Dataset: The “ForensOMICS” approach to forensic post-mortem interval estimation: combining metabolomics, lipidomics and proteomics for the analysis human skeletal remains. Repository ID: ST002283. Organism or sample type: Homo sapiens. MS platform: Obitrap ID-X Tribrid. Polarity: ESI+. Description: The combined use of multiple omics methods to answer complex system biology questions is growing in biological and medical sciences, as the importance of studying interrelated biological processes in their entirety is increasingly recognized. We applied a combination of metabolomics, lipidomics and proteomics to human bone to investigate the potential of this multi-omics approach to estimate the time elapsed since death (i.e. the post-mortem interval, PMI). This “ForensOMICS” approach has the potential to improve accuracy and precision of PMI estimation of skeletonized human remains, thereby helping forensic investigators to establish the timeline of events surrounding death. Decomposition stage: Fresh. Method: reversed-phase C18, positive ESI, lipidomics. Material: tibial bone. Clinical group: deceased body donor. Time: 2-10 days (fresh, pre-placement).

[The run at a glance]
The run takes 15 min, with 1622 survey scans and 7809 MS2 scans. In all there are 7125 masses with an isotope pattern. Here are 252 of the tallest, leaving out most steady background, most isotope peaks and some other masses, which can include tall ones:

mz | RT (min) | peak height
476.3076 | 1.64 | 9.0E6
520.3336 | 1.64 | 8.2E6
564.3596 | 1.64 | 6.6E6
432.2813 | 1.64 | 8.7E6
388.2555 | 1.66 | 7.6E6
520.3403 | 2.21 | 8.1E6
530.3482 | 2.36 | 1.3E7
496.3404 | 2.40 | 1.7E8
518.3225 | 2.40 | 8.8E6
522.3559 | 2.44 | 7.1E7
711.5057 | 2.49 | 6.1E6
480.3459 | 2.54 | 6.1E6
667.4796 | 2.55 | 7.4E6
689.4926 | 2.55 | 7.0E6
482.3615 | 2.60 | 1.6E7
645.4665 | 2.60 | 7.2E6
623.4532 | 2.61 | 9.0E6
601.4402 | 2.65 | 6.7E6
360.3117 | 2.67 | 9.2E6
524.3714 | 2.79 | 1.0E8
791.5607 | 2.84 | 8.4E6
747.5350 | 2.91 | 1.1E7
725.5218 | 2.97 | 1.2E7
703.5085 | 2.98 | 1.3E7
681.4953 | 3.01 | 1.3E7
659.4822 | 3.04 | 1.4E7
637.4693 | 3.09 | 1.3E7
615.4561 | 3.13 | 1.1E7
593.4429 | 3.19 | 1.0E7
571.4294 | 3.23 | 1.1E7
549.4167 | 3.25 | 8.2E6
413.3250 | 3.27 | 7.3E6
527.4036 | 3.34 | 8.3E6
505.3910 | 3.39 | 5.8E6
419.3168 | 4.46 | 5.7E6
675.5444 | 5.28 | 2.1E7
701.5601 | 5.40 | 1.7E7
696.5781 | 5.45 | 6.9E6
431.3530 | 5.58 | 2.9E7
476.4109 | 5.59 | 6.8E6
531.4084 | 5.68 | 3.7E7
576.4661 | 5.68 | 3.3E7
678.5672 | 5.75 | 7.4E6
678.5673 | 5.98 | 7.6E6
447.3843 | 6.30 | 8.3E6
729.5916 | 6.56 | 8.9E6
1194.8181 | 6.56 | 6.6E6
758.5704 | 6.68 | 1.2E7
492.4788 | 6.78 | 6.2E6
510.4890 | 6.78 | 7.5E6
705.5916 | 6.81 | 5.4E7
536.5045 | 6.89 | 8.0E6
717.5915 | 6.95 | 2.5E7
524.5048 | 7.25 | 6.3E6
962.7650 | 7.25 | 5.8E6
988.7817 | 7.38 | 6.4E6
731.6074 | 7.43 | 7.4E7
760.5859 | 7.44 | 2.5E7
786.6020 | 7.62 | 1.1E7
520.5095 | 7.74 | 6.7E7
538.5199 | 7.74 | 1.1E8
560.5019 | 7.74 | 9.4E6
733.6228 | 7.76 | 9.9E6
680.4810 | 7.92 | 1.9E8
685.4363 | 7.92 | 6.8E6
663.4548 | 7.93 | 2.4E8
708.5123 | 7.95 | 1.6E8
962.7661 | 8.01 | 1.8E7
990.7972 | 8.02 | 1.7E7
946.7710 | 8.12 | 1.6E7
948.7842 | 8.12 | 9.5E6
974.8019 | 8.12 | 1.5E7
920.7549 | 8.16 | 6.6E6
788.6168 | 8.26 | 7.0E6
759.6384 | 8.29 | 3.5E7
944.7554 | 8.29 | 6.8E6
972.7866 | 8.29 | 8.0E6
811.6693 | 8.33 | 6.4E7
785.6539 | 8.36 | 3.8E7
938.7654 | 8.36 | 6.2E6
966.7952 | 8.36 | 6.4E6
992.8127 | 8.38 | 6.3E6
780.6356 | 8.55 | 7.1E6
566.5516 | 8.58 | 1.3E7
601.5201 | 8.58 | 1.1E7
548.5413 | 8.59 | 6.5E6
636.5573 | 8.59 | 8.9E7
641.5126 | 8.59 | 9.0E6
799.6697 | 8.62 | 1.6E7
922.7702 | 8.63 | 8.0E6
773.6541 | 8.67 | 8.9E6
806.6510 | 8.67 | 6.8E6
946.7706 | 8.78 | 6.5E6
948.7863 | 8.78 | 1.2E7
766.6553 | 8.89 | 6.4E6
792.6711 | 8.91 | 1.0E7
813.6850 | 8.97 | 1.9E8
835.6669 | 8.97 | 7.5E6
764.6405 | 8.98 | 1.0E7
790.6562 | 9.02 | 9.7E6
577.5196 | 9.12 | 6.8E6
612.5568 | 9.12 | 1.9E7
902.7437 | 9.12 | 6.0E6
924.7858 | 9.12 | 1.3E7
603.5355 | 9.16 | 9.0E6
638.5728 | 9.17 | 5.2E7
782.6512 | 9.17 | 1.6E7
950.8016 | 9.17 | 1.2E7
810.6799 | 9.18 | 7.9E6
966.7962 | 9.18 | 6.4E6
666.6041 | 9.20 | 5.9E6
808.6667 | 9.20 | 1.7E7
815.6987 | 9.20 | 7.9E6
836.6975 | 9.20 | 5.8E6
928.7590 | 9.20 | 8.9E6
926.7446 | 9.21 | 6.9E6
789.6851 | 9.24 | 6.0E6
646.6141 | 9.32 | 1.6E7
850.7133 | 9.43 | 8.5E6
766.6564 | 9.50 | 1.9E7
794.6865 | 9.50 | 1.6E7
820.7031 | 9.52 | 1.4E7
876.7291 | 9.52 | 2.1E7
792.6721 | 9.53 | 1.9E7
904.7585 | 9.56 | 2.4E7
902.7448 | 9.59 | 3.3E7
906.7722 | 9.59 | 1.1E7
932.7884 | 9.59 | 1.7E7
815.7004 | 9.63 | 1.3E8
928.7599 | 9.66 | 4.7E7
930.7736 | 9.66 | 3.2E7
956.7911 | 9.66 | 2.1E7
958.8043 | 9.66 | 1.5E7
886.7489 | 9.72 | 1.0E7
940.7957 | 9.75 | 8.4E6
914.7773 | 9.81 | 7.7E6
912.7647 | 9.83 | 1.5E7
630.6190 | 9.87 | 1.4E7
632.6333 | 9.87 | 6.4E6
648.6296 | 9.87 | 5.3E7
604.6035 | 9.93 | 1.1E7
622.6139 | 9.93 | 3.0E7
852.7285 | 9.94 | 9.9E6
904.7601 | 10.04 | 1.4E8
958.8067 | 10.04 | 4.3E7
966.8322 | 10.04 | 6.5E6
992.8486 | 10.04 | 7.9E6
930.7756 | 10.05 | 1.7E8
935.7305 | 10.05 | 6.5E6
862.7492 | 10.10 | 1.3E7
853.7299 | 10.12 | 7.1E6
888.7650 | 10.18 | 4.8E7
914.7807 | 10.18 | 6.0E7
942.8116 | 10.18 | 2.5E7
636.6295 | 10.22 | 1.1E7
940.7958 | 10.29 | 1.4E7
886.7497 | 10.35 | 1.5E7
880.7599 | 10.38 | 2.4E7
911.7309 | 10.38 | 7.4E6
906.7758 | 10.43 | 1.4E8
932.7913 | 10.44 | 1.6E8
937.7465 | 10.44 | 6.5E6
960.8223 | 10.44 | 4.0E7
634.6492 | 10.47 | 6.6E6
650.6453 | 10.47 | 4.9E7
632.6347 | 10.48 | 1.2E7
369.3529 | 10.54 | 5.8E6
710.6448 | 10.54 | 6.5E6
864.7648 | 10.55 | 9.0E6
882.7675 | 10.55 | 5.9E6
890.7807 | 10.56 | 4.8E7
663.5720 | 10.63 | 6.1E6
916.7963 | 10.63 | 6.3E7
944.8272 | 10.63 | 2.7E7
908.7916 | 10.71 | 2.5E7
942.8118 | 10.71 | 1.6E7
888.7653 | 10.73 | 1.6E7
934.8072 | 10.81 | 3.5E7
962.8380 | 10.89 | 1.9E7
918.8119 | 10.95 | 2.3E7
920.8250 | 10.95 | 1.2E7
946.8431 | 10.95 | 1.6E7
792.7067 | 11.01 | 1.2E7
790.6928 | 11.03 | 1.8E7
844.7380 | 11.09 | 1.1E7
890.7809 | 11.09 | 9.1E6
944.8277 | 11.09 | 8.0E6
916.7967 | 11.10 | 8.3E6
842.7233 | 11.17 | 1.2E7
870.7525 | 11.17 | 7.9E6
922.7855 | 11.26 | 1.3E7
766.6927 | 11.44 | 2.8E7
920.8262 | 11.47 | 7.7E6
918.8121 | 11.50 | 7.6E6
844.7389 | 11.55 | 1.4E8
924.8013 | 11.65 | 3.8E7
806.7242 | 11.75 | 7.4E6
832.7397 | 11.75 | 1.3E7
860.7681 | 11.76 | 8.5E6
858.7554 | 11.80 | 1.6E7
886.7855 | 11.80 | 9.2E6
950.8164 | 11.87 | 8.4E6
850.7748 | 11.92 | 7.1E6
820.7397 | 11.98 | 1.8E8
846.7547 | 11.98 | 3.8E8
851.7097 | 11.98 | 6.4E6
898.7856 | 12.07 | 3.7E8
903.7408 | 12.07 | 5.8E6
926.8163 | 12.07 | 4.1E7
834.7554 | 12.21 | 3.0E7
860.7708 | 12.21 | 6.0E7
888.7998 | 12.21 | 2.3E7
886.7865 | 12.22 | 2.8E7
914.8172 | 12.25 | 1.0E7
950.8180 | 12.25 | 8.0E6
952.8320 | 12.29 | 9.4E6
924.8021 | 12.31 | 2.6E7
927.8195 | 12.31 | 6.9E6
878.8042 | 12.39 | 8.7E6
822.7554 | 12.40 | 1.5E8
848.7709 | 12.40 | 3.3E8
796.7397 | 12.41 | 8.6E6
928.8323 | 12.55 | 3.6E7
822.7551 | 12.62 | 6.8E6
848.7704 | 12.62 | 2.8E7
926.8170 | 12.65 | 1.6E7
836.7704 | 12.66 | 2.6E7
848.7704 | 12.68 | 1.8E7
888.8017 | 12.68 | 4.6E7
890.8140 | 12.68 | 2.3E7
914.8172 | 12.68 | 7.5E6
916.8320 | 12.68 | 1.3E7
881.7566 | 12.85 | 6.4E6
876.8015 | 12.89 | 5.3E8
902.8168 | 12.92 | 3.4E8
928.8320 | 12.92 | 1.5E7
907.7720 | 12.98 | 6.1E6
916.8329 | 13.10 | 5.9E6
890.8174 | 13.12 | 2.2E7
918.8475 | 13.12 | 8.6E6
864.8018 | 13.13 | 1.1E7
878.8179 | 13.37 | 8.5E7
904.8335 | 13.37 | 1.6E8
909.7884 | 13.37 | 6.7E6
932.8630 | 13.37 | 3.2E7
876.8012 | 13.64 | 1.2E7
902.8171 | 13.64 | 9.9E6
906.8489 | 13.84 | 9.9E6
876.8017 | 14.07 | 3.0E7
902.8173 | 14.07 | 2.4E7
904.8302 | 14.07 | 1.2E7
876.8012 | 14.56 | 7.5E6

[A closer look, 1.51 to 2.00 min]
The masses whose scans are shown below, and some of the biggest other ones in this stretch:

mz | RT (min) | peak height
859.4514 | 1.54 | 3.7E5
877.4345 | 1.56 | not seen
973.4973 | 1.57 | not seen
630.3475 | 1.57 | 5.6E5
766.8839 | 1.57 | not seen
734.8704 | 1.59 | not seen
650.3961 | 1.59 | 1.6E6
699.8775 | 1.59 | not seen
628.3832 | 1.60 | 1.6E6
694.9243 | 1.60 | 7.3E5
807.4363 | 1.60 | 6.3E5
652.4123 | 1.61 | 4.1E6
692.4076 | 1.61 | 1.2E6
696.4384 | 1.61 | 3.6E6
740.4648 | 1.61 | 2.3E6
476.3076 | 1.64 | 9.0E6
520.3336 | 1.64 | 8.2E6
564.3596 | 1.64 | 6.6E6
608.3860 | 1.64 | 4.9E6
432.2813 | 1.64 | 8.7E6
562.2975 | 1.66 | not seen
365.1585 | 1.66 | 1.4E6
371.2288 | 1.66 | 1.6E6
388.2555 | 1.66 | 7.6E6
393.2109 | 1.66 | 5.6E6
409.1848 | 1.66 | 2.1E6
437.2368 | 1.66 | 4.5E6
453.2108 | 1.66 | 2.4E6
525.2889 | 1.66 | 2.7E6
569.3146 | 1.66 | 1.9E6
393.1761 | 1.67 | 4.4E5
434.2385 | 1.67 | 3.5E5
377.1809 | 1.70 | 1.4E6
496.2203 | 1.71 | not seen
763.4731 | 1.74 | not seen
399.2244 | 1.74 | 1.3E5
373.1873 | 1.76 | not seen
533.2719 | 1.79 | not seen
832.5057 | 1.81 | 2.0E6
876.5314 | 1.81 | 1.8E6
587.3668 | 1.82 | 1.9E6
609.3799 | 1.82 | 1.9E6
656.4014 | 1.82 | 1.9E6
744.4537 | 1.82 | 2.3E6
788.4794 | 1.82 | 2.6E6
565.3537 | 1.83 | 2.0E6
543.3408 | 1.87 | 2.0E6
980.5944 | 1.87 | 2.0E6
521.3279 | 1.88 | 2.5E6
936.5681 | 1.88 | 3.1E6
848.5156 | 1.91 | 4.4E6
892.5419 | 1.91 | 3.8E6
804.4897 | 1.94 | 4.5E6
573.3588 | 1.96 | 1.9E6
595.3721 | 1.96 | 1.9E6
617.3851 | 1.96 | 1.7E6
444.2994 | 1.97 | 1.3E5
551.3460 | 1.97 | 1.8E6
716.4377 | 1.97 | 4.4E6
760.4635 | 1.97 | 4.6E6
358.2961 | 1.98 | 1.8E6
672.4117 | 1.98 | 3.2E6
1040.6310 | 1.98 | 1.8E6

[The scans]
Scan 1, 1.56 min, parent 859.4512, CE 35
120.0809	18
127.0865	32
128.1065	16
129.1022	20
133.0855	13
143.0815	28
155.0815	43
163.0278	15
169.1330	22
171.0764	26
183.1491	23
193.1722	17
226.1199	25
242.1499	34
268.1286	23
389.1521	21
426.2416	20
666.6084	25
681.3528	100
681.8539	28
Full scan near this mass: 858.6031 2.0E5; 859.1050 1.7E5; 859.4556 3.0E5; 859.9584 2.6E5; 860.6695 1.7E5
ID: Fragments with one fitting formula: 171.0764 C7H11N2O3+, 155.0815 C7H11N2O2+, 143.0815 C6H11N2O2+, 133.0855 C6H13O3+, 129.1022 C6H13N2O+, 127.0865 C6H11N2O+, 120.0809 C8H10N+. The spectrum may be mixed.

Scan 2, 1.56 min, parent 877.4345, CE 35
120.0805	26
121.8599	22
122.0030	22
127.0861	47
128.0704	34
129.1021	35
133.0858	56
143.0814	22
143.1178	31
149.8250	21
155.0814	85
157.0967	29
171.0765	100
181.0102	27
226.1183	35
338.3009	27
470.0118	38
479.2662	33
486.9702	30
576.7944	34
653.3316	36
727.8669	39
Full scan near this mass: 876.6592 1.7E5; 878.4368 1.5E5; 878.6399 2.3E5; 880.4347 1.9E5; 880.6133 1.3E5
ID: Fragments with one fitting formula: 171.0765 C7H11N2O3+, 155.0814 C7H11N2O2+, 143.1178 C7H15N2O+, 143.0814 C6H11N2O2+, 133.0858 C6H13O3+, 129.1021 C6H13N2O+, 128.0704 C6H10NO2+, 120.0805 C8H10N+.

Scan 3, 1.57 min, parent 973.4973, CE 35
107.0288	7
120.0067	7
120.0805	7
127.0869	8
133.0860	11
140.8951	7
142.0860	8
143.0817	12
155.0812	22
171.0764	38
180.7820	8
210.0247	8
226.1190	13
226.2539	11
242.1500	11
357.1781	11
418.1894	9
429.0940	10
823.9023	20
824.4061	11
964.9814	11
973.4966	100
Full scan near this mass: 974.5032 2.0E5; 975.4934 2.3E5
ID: Fragments with one fitting formula: 171.0764 C7H11N2O3+, 155.0812 C7H11N2O2+, 143.0817 C6H11N2O2+, 142.0860 C7H12NO2+, 133.0860 C6H13O3+, 127.0869 C6H11N2O+, 120.0805 C8H10N+.

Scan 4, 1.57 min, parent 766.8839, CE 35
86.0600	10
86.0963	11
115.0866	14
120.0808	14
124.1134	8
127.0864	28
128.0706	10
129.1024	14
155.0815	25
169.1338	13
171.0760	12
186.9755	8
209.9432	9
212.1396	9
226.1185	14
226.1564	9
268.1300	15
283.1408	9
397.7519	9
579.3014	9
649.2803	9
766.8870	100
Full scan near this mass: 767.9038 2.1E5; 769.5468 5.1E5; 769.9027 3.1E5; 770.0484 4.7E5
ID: Fragments with one fitting formula: 171.0760 C7H11N2O3+, 169.1338 C9H17N2O+, 155.0815 C7H11N2O2+, 129.1024 C6H13N2O+, 128.0706 C6H10NO2+, 127.0864 C6H11N2O+, 120.0808 C8H10N+, 115.0866 C5H11N2O+, 86.0963 C5H12N+, 86.0600 C4H8NO+.

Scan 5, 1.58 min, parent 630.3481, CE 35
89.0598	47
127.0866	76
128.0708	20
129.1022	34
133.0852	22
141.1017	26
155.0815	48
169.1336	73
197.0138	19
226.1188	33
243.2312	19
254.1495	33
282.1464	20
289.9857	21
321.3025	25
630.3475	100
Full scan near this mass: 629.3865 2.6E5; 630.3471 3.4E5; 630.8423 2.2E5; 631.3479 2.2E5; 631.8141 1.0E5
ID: Fragments with one fitting formula: 169.1336 C9H17N2O+, 155.0815 C7H11N2O2+, 129.1022 C6H13N2O+, 128.0708 C6H10NO2+, 127.0866 C6H11N2O+, 89.0598 C4H9O2+.

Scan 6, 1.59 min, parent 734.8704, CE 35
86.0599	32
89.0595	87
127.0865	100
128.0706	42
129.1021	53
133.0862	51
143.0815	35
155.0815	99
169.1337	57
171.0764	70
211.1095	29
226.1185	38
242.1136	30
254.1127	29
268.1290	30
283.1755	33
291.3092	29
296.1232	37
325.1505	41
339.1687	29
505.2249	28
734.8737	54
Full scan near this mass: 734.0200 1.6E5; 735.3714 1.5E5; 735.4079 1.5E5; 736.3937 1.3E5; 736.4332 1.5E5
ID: Fragments with one fitting formula: 171.0764 C7H11N2O3+, 169.1337 C9H17N2O+, 155.0815 C7H11N2O2+, 143.0815 C6H11N2O2+, 133.0862 C6H13O3+, 129.1021 C6H13N2O+, 128.0706 C6H10NO2+, 127.0865 C6H11N2O+, 89.0595 C4H9O2+, 86.0599 C4H8NO+.

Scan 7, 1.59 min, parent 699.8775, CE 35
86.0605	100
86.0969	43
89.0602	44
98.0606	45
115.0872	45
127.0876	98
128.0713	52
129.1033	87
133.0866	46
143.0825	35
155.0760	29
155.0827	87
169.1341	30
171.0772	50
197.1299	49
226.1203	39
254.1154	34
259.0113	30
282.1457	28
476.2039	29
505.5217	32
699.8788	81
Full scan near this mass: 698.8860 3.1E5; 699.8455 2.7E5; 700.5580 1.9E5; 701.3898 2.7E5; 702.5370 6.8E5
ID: Fragments with one fitting formula: 169.1341 C9H17N2O+, 98.0606 C5H8NO+, 89.0602 C4H9O2+, 86.0969 C5H12N+, 86.0605 C4H8NO+.

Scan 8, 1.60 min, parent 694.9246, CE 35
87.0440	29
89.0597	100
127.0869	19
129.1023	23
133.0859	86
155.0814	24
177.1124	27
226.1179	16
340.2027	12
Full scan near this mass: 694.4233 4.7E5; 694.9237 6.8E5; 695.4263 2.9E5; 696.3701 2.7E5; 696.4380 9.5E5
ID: Fragments with one fitting formula: 155.0814 C7H11N2O2+, 133.0859 C6H13O3+, 129.1023 C6H13N2O+, 127.0869 C6H11N2O+, 89.0597 C4H9O2+, 87.0440 C4H7O2+. The spectrum may be mixed.

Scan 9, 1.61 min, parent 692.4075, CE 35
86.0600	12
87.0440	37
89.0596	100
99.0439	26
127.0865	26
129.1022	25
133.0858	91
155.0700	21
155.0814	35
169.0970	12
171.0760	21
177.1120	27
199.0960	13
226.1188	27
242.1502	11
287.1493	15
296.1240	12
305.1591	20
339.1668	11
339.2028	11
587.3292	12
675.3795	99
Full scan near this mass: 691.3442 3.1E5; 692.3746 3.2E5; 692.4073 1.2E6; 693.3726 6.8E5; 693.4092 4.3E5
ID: Ion C30H62NO16+, likely [M+NH4]+ of C30H58O16; structure open. This scan alone may not settle the call.
Assigned peaks: 87.0440 C4H7O2+ | 89.0596 C4H9O2+ | 99.0439 C5H7O2+ | 133.0858 C6H13O3+ | 155.0700 C8H11O3+ | 177.1120 C8H17O4+ | 199.0960 C10H15O4+ | 226.1188 C12H18O4+• | 287.1493 C14H23O6+ | 305.1591 C14H25O7+ | 339.1668 C17H25NO6+• | 339.2028 C18H29NO5+• | 675.3795 C30H59O16+ (loss of NH3)

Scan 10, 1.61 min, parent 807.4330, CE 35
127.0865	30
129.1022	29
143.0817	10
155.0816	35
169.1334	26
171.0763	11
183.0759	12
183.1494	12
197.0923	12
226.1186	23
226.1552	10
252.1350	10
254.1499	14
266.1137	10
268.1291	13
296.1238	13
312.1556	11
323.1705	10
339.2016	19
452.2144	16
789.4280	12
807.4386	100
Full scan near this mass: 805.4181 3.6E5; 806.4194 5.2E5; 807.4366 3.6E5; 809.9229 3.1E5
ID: Fragments with one fitting formula: 171.0763 C7H11N2O3+, 169.1334 C9H17N2O+, 155.0816 C7H11N2O2+, 143.0817 C6H11N2O2+, 129.1022 C6H13N2O+, 127.0865 C6H11N2O+.

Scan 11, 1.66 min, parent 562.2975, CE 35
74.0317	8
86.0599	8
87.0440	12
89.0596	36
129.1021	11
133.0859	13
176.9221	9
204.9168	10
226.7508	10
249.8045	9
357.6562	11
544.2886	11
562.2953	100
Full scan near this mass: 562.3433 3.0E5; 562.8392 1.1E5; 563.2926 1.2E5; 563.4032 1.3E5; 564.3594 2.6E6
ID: Fragments with one fitting formula: 133.0859 C6H13O3+, 129.1021 C6H13N2O+, 89.0596 C4H9O2+, 87.0440 C4H7O2+, 86.0599 C4H8NO+.

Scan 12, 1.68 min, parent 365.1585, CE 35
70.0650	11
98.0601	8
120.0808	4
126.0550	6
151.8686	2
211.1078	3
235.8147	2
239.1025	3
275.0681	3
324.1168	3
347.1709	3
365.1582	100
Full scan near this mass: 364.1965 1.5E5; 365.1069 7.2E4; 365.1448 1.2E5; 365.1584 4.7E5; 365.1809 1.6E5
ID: Fragments with one fitting formula: 126.0550 C6H8NO2+, 120.0808 C8H10N+, 98.0601 C5H8NO+, 70.0650 C4H8N+.

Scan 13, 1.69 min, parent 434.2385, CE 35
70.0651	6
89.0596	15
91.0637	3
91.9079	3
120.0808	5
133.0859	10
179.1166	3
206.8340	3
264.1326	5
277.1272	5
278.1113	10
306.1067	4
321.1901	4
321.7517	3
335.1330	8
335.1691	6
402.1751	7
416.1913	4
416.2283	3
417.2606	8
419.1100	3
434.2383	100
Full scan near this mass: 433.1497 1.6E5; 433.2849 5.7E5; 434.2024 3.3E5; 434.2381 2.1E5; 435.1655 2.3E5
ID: Fragments with one fitting formula: 133.0859 C6H13O3+, 120.0808 C8H10N+, 89.0596 C4H9O2+, 70.0651 C4H8N+. The spectrum may be mixed.

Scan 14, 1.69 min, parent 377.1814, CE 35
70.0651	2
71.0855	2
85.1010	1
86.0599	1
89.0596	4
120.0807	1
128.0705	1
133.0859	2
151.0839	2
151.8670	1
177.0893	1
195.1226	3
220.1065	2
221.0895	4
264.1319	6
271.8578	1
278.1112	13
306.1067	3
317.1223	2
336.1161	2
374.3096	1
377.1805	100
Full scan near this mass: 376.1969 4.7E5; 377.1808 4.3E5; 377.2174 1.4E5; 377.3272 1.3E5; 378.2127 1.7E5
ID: Best ion formula, uncertain: C16H26N4NaO5+.
Assigned peaks: 70.0651 C4H8N+ | 71.0855 C5H11+ | 85.1010 C6H13+ | 86.0599 C4H8NO+ | 89.0596 C4H9O2+ | 120.0807 C8H10N+ | 128.0705 C6H10NO2+ | 133.0859 C6H13O3+ | 151.0839 C6H12N2NaO+ | 195.1226 C8H19O5+ | 221.0895 C9H14N2NaO3+ | 264.1319 C11H19N3NaO3+ | 278.1112 C11H17N3NaO4+ (loss of C5H9NO) | 306.1067 C12H17N3NaO5+ (loss of C4H9N) | 317.1223 C13H18N4NaO4+ (loss of C3H8O) | 377.1805 C16H26N4NaO5+ (precursor)

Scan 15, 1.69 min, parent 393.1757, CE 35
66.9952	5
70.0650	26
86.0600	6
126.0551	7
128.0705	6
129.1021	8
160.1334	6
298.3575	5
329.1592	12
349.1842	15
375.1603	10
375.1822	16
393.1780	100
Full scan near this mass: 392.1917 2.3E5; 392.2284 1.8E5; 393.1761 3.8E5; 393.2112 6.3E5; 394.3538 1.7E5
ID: Best ion formula, uncertain: C18H25N4O6+. This scan alone may not settle the call. The spectrum may be mixed.
Assigned peaks: 70.0650 C4H8N+ | 86.0600 C4H8NO+ | 126.0551 C6H8NO2+ | 128.0705 C6H10NO2+ | 129.1021 C6H13N2O+ | 160.1334 C8H18NO2+ | 329.1592 C14H23N3O6+• | 393.1780 C18H25N4O6+ (precursor)

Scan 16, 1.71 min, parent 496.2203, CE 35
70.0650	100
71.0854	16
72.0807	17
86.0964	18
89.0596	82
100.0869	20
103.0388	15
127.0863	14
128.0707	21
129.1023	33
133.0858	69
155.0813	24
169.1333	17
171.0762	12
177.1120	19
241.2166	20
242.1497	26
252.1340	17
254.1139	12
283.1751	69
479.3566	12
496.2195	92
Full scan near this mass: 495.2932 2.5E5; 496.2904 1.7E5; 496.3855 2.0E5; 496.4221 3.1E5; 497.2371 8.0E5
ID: Fragments with one fitting formula: 171.0762 C7H11N2O3+, 169.1333 C9H17N2O+, 155.0813 C7H11N2O2+, 133.0858 C6H13O3+, 129.1023 C6H13N2O+, 128.0707 C6H10NO2+, 127.0863 C6H11N2O+, 103.0388 C4H7O3+, 100.0869 C4H10N3+, 89.0596 C4H9O2+, 86.0964 C5H12N+, 72.0807 C4H10N+, 71.0854 C5H11+, 70.0650 C4H8N+.

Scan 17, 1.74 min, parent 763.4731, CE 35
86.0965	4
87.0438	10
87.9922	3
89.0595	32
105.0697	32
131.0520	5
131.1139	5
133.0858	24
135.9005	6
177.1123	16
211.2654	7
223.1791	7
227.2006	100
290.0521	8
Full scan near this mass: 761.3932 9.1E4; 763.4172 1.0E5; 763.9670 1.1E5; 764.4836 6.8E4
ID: Fragments with one fitting formula: 133.0858 C6H13O3+, 105.0697 C8H9+, 89.0595 C4H9O2+, 87.0438 C4H7O2+.

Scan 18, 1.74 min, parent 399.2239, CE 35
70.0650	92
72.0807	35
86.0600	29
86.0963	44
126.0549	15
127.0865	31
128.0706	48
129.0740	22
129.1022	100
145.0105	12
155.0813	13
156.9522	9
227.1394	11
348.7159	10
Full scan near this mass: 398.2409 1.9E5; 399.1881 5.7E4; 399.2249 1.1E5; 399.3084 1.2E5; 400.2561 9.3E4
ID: Best ion formula, uncertain: C18H31N4O6+. The call may need more than this one scan. The spectrum may be mixed.
Assigned peaks: 70.0650 C4H8N+ | 72.0807 C4H10N+ | 86.0600 C4H8NO+ | 86.0963 C5H12N+ | 126.0549 C6H8NO2+ | 127.0865 C6H11N2O+ | 128.0706 C6H10NO2+ | 129.1022 C6H13N2O+ | 155.0813 C7H11N2O2+ | 227.1394 C11H19N2O3+

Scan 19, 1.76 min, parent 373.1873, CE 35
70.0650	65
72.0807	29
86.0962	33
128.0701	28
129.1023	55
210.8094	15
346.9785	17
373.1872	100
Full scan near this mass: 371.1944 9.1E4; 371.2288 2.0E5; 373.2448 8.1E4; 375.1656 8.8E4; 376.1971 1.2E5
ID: Best ion formula, uncertain: C19H25N4O4+. This scan alone may not settle the call.
Assigned peaks: 70.0650 C4H8N+ | 72.0807 C4H10N+ | 86.0962 C5H12N+ | 128.0701 C6H10NO2+ | 129.1023 C6H13N2O+ | 373.1872 C19H25N4O4+ (precursor)

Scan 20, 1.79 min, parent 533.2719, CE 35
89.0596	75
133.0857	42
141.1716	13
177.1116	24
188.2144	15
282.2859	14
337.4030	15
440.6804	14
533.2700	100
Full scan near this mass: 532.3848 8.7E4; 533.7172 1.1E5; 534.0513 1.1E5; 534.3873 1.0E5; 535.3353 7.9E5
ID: Fragments with one fitting formula: 133.0857 C6H13O3+, 89.0596 C4H9O2+. Candidate ion formulas, none certain: C27H42NaO9+ 0.24.

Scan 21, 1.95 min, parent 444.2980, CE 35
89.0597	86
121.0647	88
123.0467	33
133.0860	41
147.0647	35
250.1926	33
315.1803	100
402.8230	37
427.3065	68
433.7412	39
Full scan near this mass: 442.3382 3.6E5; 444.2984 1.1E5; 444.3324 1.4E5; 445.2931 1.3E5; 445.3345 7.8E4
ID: Best ion formula, uncertain: C20H46NO7S+. Class: Organic sulfuric acids and derivatives. This scan alone may not settle the call. The spectrum may be mixed.
Assigned peaks: 89.0597 C4H9O2+ | 121.0647 C8H9O+ | 123.0467 C4H11O2S+ | 133.0860 C6H13O3+ | 147.0647 C6H11O4+

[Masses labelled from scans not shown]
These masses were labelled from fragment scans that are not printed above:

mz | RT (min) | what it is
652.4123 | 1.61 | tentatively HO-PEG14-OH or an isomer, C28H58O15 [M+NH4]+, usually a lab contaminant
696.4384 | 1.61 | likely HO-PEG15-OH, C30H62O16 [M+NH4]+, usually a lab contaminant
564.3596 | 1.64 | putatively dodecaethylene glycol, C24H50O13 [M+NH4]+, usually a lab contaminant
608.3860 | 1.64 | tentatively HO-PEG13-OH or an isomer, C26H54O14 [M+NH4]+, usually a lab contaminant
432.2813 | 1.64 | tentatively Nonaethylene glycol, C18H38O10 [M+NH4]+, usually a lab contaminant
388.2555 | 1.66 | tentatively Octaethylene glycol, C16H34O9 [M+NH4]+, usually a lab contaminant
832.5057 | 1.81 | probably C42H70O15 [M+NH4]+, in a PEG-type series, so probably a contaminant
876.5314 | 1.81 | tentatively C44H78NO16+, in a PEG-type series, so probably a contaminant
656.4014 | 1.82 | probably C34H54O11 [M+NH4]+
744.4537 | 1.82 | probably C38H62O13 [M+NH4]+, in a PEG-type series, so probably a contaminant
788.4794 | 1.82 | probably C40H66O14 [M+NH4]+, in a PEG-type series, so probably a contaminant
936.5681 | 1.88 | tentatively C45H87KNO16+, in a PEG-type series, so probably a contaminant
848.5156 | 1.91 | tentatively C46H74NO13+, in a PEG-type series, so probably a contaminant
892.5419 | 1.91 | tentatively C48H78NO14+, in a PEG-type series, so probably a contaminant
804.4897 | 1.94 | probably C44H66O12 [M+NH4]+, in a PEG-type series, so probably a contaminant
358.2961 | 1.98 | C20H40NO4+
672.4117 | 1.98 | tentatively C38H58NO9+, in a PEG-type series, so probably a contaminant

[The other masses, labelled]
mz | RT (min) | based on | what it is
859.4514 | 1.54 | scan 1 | unknown
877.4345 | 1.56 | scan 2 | unknown
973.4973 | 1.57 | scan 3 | unknown
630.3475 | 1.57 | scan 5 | unknown
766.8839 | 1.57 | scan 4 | unknown
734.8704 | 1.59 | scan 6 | unknown
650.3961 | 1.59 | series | likely a PEG-type polymer or detergent, one of a series 44.026 Da apart in neutral mass
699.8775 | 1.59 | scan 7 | unknown
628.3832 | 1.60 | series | likely a PEG-type polymer or detergent, one of a series 44.026 Da apart in neutral mass
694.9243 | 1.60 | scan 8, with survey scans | probably an isotope peak of 694.4222
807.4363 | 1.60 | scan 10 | unknown
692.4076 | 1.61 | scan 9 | probably C30H58O16 [M+NH4]+, in a PEG-type series, so probably a contaminant
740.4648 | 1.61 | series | likely a PEG-type polymer or detergent, one of a series 44.026 Da apart in neutral mass
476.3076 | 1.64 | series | likely a PEG-type polymer or detergent, one of a series 44.026 Da apart in neutral mass
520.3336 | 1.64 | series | likely a PEG-type polymer or detergent, one of a series 44.026 Da apart in neutral mass
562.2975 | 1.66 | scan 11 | unknown
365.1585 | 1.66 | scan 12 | unknown
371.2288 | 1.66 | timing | probably [M+H]+ of the molecule that gives 388.2555 (tentatively Octaethylene glycol), usually a lab contaminant
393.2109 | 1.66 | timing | probably [M+Na]+ of the molecule that gives 388.2555 (tentatively Octaethylene glycol), usually a lab contaminant
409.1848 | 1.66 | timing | probably [M+K]+ of the molecule that gives 388.2555 (tentatively Octaethylene glycol), usually a lab contaminant
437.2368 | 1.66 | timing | probably [M+Na]+ of the molecule that gives 432.2813 (tentatively Nonaethylene glycol), usually a lab contaminant
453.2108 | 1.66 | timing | probably [M+K]+ of the molecule that gives 432.2813 (tentatively Nonaethylene glycol), usually a lab contaminant
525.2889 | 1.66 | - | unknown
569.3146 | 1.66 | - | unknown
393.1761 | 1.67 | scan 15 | tentatively C18H25N4O6+ (the spectrum may be mixed)
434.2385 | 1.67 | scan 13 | unknown
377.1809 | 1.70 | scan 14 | tentatively C16H26N4NaO5+
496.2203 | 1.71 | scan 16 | unknown
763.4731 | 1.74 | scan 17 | unknown
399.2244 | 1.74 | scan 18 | tentatively C18H31N4O6+ (the spectrum may be mixed)
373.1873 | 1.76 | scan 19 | tentatively C19H25N4O4+ (not in the survey scan, so doubtful)
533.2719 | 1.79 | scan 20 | unknown
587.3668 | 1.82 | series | likely a PEG-type polymer or detergent, one of a series 44.026 Da apart in neutral mass
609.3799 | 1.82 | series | likely a PEG-type polymer or detergent, one of a series 44.026 Da apart in neutral mass
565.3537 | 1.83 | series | likely a PEG-type polymer or detergent, one of a series 44.026 Da apart in neutral mass
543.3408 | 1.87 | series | likely a PEG-type polymer or detergent, one of a series 44.026 Da apart in neutral mass
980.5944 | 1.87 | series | likely a PEG-type polymer or detergent, one of a series 44.026 Da apart in neutral mass
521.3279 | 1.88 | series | likely a PEG-type polymer or detergent, one of a series 44.026 Da apart in neutral mass
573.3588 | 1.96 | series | likely a PEG-type polymer or detergent, one of a series 44.026 Da apart in neutral mass
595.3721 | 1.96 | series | likely a PEG-type polymer or detergent, one of a series 44.026 Da apart in neutral mass
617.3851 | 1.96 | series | likely a PEG-type polymer or detergent, one of a series 44.026 Da apart in neutral mass
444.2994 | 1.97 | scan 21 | tentatively C20H46NO7S+ (the spectrum may be mixed)
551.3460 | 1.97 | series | likely a PEG-type polymer or detergent, one of a series 44.026 Da apart in neutral mass
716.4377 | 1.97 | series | likely a PEG-type polymer or detergent, one of a series 44.026 Da apart in neutral mass
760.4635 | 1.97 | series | likely a PEG-type polymer or detergent, one of a series 44.026 Da apart in neutral mass
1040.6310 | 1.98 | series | likely a PEG-type polymer or detergent, one of a series 44.026 Da apart in neutral mass

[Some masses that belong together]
- At 1.64 min, 3 masses probably come from one molecule, tentatively Nonaethylene glycol (C18H38O10), usually a lab contaminant: 432.2813 [M+NH4]+, 437.2368 [M+Na]+ and 453.2108 [M+K]+.
- At 1.66 min, 4 masses probably come from one molecule, tentatively Octaethylene glycol (C16H34O9), usually a lab contaminant: 388.2555 [M+NH4]+, 371.2288 [M+H]+, 393.2109 [M+Na]+ and 409.1848 [M+K]+.